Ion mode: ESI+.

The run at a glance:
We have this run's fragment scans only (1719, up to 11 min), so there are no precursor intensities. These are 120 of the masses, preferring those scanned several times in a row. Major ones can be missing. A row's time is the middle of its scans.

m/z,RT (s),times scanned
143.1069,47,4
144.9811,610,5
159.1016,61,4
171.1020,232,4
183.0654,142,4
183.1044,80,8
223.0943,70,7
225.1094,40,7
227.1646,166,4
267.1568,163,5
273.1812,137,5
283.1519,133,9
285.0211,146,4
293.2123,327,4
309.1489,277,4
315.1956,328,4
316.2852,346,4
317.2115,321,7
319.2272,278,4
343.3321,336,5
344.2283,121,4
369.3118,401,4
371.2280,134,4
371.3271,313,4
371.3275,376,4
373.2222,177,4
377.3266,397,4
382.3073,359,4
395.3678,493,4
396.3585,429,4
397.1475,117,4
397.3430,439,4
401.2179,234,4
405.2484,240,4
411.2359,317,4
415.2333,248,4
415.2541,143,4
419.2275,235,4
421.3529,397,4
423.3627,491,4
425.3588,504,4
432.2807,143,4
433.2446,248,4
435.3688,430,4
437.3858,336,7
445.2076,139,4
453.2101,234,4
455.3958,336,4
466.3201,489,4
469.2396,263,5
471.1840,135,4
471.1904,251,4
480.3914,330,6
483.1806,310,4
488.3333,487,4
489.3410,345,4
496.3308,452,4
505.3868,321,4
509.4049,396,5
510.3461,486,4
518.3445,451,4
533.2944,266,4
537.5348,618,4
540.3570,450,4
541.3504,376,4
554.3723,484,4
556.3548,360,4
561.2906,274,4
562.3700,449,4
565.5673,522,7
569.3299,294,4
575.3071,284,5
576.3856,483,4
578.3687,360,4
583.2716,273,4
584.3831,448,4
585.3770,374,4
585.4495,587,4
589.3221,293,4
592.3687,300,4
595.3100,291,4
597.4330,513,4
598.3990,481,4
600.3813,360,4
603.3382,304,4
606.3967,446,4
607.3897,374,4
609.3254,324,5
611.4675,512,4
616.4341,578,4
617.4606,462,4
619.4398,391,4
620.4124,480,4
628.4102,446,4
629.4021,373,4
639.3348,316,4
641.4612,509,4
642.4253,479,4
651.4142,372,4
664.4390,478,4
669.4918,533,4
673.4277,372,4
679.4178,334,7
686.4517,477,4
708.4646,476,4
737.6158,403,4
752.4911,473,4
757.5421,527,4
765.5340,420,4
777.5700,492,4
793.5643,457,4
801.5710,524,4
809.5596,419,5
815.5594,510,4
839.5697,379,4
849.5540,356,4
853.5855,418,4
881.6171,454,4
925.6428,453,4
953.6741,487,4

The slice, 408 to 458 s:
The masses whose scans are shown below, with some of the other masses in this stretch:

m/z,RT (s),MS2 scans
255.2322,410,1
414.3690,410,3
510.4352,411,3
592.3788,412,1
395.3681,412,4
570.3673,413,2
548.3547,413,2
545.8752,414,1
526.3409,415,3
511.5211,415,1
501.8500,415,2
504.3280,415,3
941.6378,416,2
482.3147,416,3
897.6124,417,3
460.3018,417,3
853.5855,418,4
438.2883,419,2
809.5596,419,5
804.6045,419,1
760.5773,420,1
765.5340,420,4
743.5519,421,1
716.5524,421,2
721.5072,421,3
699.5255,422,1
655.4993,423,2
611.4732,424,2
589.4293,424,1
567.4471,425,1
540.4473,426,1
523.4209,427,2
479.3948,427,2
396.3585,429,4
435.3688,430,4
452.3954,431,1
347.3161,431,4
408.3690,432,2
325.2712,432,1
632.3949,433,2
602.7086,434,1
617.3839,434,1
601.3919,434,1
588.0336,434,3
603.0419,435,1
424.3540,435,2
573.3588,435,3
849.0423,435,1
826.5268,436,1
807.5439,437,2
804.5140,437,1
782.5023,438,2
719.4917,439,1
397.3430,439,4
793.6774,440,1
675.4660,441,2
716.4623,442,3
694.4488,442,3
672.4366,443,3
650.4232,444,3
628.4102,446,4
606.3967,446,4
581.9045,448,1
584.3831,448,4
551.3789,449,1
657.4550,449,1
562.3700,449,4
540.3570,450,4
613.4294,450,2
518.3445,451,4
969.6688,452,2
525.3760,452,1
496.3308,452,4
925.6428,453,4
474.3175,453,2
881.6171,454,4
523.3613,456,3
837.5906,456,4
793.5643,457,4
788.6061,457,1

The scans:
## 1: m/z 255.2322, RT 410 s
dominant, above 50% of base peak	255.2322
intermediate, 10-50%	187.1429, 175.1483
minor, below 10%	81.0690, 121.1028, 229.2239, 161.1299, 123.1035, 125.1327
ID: Ion formula probably C16H31O2+. This scan alone may not settle the call.

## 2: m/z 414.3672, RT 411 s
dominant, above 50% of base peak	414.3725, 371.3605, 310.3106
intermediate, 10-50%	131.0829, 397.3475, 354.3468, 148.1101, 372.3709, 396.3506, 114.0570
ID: Precursor loses HNCO to 371.3605, C2H4O2 to 354.3468. Formula: undetermined. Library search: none.

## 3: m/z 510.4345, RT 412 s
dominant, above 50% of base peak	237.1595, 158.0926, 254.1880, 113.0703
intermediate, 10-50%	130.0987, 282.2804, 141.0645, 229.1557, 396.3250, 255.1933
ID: Low-mass fragments fit 158.0926 C6H12N3O2+, 113.0703 C5H9N2O+. Formula: undetermined. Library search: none.

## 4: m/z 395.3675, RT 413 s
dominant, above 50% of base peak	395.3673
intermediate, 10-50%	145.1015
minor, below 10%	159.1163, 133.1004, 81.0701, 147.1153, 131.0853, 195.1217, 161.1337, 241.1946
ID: Composition C29H47+; not identified further. This scan alone may not settle the call.
Peak assignments: 395.3673 = precursor; 241.1946 = C18H25+; 159.1163 = C12H15+; 145.1015 = C11H13+; 131.0853 = C10H11+; 81.0701 = C6H9+

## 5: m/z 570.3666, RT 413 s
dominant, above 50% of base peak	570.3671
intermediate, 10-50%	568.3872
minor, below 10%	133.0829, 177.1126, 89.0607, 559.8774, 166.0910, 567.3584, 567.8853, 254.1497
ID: Formula: undetermined. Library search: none.

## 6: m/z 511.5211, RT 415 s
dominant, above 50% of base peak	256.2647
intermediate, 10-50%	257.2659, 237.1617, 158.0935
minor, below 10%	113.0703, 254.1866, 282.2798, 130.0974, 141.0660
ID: Possibly a dimer of the ion at 256.2647. Low-mass fragments fit 130.0974 C5H12N3O+, 113.0703 C5H9N2O+. Candidate ion formulas, none certain: C32H67N2O2+, score 0.31. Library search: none.

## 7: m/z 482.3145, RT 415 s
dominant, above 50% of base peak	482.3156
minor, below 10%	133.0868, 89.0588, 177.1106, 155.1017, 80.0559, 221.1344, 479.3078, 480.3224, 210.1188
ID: Formula: undetermined. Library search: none.

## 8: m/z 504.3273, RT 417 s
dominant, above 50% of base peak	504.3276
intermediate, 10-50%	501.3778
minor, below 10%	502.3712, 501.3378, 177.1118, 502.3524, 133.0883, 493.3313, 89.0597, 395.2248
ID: Low-mass fragments fit 89.0597 C4H9O2+. Formula: undetermined. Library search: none.

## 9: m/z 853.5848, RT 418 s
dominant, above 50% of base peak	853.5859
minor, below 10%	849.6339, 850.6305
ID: Ion formula probably C42H86NaO15+. Another ion of the same compound would help confirm this.

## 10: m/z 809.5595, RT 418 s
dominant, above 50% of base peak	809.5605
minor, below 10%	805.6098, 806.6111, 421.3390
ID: Ion formula probably C40H82NaO14+. Another ion of the same compound would help confirm this.

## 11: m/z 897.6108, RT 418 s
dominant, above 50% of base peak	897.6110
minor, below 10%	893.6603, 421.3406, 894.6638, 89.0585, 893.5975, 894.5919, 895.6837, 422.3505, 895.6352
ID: Ion formula probably C44H90NaO16+. Another ion of the same compound would help confirm this.

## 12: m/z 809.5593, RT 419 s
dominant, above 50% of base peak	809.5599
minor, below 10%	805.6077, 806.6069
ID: Ion formula probably C40H82NaO14+. Another ion of the same compound would help confirm this.

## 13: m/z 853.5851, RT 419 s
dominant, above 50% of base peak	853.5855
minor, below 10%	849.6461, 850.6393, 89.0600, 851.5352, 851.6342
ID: Ion formula probably C42H86NaO15+. Another ion of the same compound would help confirm this.

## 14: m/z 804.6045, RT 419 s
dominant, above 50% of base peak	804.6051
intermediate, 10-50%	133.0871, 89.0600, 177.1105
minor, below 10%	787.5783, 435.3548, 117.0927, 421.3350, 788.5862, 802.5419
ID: Ion formula probably C40H86NO14+. This scan alone may not settle the call.

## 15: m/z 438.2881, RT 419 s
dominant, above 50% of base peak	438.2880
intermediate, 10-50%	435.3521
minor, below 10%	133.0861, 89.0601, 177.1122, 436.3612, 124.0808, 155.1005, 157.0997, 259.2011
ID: Low-mass fragments fit 89.0601 C4H9O2+. Formula: undetermined. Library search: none.

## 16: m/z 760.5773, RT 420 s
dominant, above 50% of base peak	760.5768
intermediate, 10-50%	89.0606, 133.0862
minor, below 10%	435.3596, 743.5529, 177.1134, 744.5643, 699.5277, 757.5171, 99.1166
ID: Likely formula C38H78O13 ([M+NH4]+, ion C38H82NO13+).
Peak assignments: 760.5768 = precursor; 743.5529 = C38H79O13+ (loss of NH3); 699.5277 = C36H75O12+ (loss of C2H7NO); 99.1166 = C7H15+; 89.0606 = C4H9O2+
Possible structures for C38H78O13 [M+NH4]+ (probability): CCCCCCCCCCCCCCOCCOCCOCCOCCOCCOCCOCCOCCOCCOCCOCCOCCO (0.16); something else (0.84)

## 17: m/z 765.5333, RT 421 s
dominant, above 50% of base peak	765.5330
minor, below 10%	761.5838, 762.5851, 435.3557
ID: Appears at about the same time as scan 16, and together they fit one molecule, C38H78O13, as [M+NH4]+ there and [M+Na]+ here. That would make the ion C38H78NaO13+.

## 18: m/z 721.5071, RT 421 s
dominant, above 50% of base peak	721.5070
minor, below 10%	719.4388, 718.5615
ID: Composition C36H74NaO12+; not identified further. Another ion of the same compound would help confirm this.

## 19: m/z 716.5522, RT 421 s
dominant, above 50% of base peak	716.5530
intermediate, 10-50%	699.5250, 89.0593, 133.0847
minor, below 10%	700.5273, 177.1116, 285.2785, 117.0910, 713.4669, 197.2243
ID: Ion formula probably C36H78NO12+. This scan alone may not settle the call.
Peak assignments: 716.5530 = precursor; 699.5250 = C36H75O12+ (loss of NH3); 285.2785 = C18H37O2+; 117.0910 = C6H13O2+; 89.0593 = C4H9O2+
Possible structures for C36H74O12 [M+NH4]+ (probability): CCCCCCCCCCCCCCOCCOCCOCCOCCOCCOCCOCCOCCOCCOCCOCCO (0.14); something else (0.86)

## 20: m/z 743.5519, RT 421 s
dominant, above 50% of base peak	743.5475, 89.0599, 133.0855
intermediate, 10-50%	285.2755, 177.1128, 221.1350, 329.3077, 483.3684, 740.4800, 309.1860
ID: Elutes with scan 16, and the two masses fit one molecule, C38H78O13, as [M+NH4]+ there and [M+H]+ here. From this scan alone: Low-mass fragments fit 89.0599 C4H9O2+. Formula: undetermined. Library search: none.

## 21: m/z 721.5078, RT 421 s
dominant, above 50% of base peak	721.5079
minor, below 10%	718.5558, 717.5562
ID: Composition C36H74NaO12+; not identified further. Another ion of the same compound would help confirm this.

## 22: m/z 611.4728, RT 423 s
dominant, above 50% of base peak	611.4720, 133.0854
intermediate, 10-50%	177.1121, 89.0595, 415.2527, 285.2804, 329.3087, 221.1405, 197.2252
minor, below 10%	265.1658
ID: [M+H]+ of C32H66O10; probably CCCCCCCCCCCCCCOCCOCCOCCOCCOCCOCCOCCOCCOCCO or a near isomer.
Peak assignments: 611.4720 = precursor; 415.2527 = C18H39O10+; 285.2804 = C18H37O2+; 265.1658 = C12H25O6+; 89.0595 = C4H9O2+

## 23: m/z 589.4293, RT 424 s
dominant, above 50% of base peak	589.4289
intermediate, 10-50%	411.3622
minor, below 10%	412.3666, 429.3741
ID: Ion formula probably C30H62NaO9+. Another ion of the same compound would help confirm this.

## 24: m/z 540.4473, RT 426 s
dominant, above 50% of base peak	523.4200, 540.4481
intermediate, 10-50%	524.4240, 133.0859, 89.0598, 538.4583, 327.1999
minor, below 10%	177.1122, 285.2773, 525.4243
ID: Ion formula probably C28H62NO8+. This scan alone may not settle the call.
Peak assignments: 540.4481 = precursor; 523.4200 = C28H59O8+ (loss of NH3)
Possible structures for C28H58O8 [M+NH4]+ (probability): CCCCCCCCCCCCCCOCCOCCOCCOCCOCCOCCOCCO (0.24); something else (0.76)

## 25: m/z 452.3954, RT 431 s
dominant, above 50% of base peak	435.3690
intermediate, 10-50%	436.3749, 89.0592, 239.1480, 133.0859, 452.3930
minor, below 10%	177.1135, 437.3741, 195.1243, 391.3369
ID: Ion formula probably C24H54NO6+. This scan alone may not settle the call.
Peak assignments: 452.3930 = precursor; 435.3690 = C24H51O6+ (loss of NH3)
Possible structures for C24H50O6 [M+NH4]+ (probability): CCCCCCCCCCCCCCOCCOCCOCCOCCOCCO (0.25); something else (0.75)

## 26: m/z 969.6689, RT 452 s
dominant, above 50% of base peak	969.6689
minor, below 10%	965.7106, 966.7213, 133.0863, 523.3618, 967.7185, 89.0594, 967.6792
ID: Low-mass fragments fit 89.0594 C4H9O2+. Formula: undetermined. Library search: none.

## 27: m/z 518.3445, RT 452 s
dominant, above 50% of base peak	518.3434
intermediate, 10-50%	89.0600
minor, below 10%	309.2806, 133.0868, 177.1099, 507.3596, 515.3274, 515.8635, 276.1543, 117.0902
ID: Low-mass fragments fit 89.0600 C4H9O2+. Formula: undetermined. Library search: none.

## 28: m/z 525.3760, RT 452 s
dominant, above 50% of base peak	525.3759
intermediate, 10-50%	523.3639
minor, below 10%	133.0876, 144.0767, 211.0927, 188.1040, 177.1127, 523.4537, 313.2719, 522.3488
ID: Composition C28H54NaO7+; not identified further. This scan alone may not settle the call.

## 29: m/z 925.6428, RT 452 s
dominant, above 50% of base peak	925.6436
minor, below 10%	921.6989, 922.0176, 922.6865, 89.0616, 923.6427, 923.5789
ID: Ion formula probably C46H94NaO16+. Another ion of the same compound would help confirm this.

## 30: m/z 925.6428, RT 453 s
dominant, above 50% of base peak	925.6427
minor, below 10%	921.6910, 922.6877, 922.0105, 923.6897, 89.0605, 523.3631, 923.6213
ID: Ion formula probably C46H94NaO16+. Another ion of the same compound would help confirm this.

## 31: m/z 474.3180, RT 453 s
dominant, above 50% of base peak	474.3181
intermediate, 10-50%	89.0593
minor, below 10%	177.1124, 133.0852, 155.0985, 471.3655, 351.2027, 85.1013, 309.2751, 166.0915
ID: Low-mass fragments fit 89.0593 C4H9O2+, 85.1013 C6H13+. Formula: undetermined. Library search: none.

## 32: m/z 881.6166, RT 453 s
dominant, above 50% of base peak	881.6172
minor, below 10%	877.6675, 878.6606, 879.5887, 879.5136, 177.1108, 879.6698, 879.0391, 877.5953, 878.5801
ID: Ion formula probably C44H90NaO15+. Another ion of the same compound would help confirm this.

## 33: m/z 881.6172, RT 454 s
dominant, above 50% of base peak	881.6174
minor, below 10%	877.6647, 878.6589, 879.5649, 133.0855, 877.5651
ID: Composition C44H90NaO15+; not identified further. Another ion of the same compound would help confirm this.

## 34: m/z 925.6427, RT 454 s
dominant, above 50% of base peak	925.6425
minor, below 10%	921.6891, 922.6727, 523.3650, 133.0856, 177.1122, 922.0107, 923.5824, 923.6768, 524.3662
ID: Ion formula probably C46H94NaO16+. Another ion of the same compound would help confirm this.

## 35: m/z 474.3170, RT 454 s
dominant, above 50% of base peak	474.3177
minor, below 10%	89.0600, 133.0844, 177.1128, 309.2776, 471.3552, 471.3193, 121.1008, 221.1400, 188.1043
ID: Low-mass fragments fit 121.1008 C9H13+, 89.0600 C4H9O2+. Formula: undetermined. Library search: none.

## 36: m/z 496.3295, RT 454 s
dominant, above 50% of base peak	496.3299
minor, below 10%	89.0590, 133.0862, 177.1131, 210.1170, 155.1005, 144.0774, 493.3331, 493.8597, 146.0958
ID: Low-mass fragments fit 89.0590 C4H9O2+. Formula: undetermined. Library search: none.

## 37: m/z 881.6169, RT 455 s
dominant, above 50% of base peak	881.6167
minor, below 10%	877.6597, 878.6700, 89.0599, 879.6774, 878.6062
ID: Ion formula probably C44H90NaO15+. Another ion of the same compound would help confirm this.

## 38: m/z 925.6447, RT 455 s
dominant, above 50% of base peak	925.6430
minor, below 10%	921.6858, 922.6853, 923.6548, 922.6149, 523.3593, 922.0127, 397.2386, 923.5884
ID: Ion formula probably C46H94NaO16+. Another ion of the same compound would help confirm this.

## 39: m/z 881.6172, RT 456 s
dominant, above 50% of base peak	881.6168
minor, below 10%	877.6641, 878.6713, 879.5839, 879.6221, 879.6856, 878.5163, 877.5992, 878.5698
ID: Ion formula probably C44H90NaO15+. Another ion of the same compound would help confirm this.

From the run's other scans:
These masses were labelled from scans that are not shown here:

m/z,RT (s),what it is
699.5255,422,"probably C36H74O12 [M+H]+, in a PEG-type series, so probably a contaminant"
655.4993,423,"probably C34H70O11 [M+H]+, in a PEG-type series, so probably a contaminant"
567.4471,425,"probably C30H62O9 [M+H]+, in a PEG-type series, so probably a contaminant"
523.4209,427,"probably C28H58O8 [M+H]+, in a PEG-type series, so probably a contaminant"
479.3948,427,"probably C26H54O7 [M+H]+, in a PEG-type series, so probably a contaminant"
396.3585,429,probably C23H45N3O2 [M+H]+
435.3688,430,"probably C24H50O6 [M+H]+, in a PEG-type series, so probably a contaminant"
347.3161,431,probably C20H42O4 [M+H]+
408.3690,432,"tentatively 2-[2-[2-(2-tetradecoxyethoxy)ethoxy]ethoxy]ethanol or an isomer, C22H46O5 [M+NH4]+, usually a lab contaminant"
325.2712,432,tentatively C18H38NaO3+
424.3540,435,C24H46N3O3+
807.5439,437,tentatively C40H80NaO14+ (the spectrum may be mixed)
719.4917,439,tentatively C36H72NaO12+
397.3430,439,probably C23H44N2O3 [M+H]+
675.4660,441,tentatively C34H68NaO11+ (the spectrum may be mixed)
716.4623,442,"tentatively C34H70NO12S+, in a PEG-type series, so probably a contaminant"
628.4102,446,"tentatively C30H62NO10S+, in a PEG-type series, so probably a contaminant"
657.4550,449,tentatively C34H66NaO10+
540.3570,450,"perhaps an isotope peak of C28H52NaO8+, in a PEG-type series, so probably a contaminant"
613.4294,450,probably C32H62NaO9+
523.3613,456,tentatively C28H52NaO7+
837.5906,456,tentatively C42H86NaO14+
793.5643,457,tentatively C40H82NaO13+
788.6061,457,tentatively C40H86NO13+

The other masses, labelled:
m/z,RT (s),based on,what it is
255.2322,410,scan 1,tentatively C16H31O2+
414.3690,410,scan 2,not assigned
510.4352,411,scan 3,not assigned
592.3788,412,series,"probably a PEG-type polymer or detergent, one of a series with steps of C2H4O"
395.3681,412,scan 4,probably C29H47+
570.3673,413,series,"probably a PEG-type polymer or detergent, one of a series with steps of C2H4O"
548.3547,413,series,"probably a PEG-type polymer or detergent, one of a series with steps of C2H4O"
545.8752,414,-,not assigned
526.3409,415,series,"probably a PEG-type polymer or detergent, one of a series with steps of C2H4O"
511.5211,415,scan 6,not assigned
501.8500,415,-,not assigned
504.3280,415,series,"probably a PEG-type polymer or detergent, one of a series with steps of C2H4O"
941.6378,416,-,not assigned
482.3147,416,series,"probably a PEG-type polymer or detergent, one of a series with steps of C2H4O"
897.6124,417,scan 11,tentatively C44H90NaO16+
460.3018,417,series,"probably a PEG-type polymer or detergent, one of a series with steps of C2H4O"
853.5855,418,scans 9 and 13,tentatively C42H86NaO15+
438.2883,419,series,"probably a PEG-type polymer or detergent, one of a series with steps of C2H4O"
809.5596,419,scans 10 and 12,tentatively C40H82NaO14+
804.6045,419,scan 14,tentatively C40H86NO14+
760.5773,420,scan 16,probably C38H78O13 [M+NH4]+
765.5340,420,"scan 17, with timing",probably [M+Na]+ of the molecule that gives 760.5773 (C38H78O13)
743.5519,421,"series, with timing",probably [M+H]+ of the molecule that gives 760.5773 (C38H78O13)
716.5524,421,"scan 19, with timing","probably [M+NH4]+ of the molecule that gives 699.5255 (C36H74O12), in a PEG-type series, so probably a contaminant"
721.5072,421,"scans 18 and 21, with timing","probably [M+Na]+ of the molecule that gives 699.5255 (C36H74O12), in a PEG-type series, so probably a contaminant"
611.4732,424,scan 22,"likely CCCCCCCCCCCCCCOCCOCCOCCOCCOCCOCCOCCOCCOCCO or an isomer, C32H66O10 [M+H]+, usually a lab contaminant"
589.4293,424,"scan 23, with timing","probably [M+Na]+ of the molecule that gives 567.4471 (C30H62O9), in a PEG-type series, so probably a contaminant"
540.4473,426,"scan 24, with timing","probably [M+NH4]+ of the molecule that gives 523.4209 (C28H58O8), in a PEG-type series, so probably a contaminant"
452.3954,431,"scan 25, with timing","probably [M+NH4]+ of the molecule that gives 435.3688 (C24H50O6), in a PEG-type series, so probably a contaminant"
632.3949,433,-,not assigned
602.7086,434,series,"probably a PEG-type polymer or detergent, one of a series with steps of C2H4O"
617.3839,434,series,"probably a PEG-type polymer or detergent, one of a series with steps of C2H4O"
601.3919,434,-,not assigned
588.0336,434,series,"probably a PEG-type polymer or detergent, one of a series with steps of C2H4O"
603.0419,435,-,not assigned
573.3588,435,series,"probably a PEG-type polymer or detergent, one of a series with steps of C2H4O"
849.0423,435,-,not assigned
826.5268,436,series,"probably a PEG-type polymer or detergent, one of a series with steps of C2H4O"
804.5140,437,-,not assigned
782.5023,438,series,"probably a PEG-type polymer or detergent, one of a series with steps of C2H4O"
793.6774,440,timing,probably [2M+H]+ of the molecule that gives 397.3430 (C23H44N2O3)
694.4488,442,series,"probably a PEG-type polymer or detergent, one of a series with steps of C2H4O"
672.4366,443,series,"probably a PEG-type polymer or detergent, one of a series with steps of C2H4O"
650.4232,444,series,"probably a PEG-type polymer or detergent, one of a series with steps of C2H4O"
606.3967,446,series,"probably a PEG-type polymer or detergent, one of a series with steps of C2H4O"
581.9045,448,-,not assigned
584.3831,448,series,"probably a PEG-type polymer or detergent, one of a series with steps of C2H4O"
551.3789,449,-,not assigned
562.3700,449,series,"probably a PEG-type polymer or detergent, one of a series with steps of C2H4O"
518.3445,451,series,"probably a PEG-type polymer or detergent, one of a series with steps of C2H4O"
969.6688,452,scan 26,not assigned
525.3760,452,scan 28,probably C28H54NaO7+
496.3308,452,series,"probably a PEG-type polymer or detergent, one of a series with steps of C2H4O"
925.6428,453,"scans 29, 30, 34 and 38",tentatively C46H94NaO16+
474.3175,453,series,"probably a PEG-type polymer or detergent, one of a series with steps of C2H4O"
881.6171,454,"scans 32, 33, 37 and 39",tentatively C44H90NaO15+

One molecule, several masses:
- At 420 s, 3 masses probably come from one molecule, C38H78O13: 760.5773 [M+NH4]+, 743.5519 [M+H]+ and 765.5340 [M+Na]+.
- At 422 s, 3 masses probably come from one molecule, C36H74O12, in a PEG-type series, so probably a contaminant: 699.5255 [M+H]+, 721.5072 [M+Na]+ and 716.5524 [M+NH4]+.
- At 425 s, 2 masses probably come from one molecule, C30H62O9, in a PEG-type series, so probably a contaminant: 567.4471 [M+H]+ and 589.4293 [M+Na]+.
- At 427 s, 2 masses probably come from one molecule, C28H58O8, in a PEG-type series, so probably a contaminant: 523.4209 [M+H]+ and 540.4473 [M+NH4]+.
- At 430 s, 2 masses probably come from one molecule, C24H50O6, in a PEG-type series, so probably a contaminant: 435.3688 [M+H]+ and 452.3954 [M+NH4]+.
- At 439 s, 2 masses probably come from one molecule, C23H44N2O3: 397.3430 [M+H]+ and 793.6774 [2M+H]+.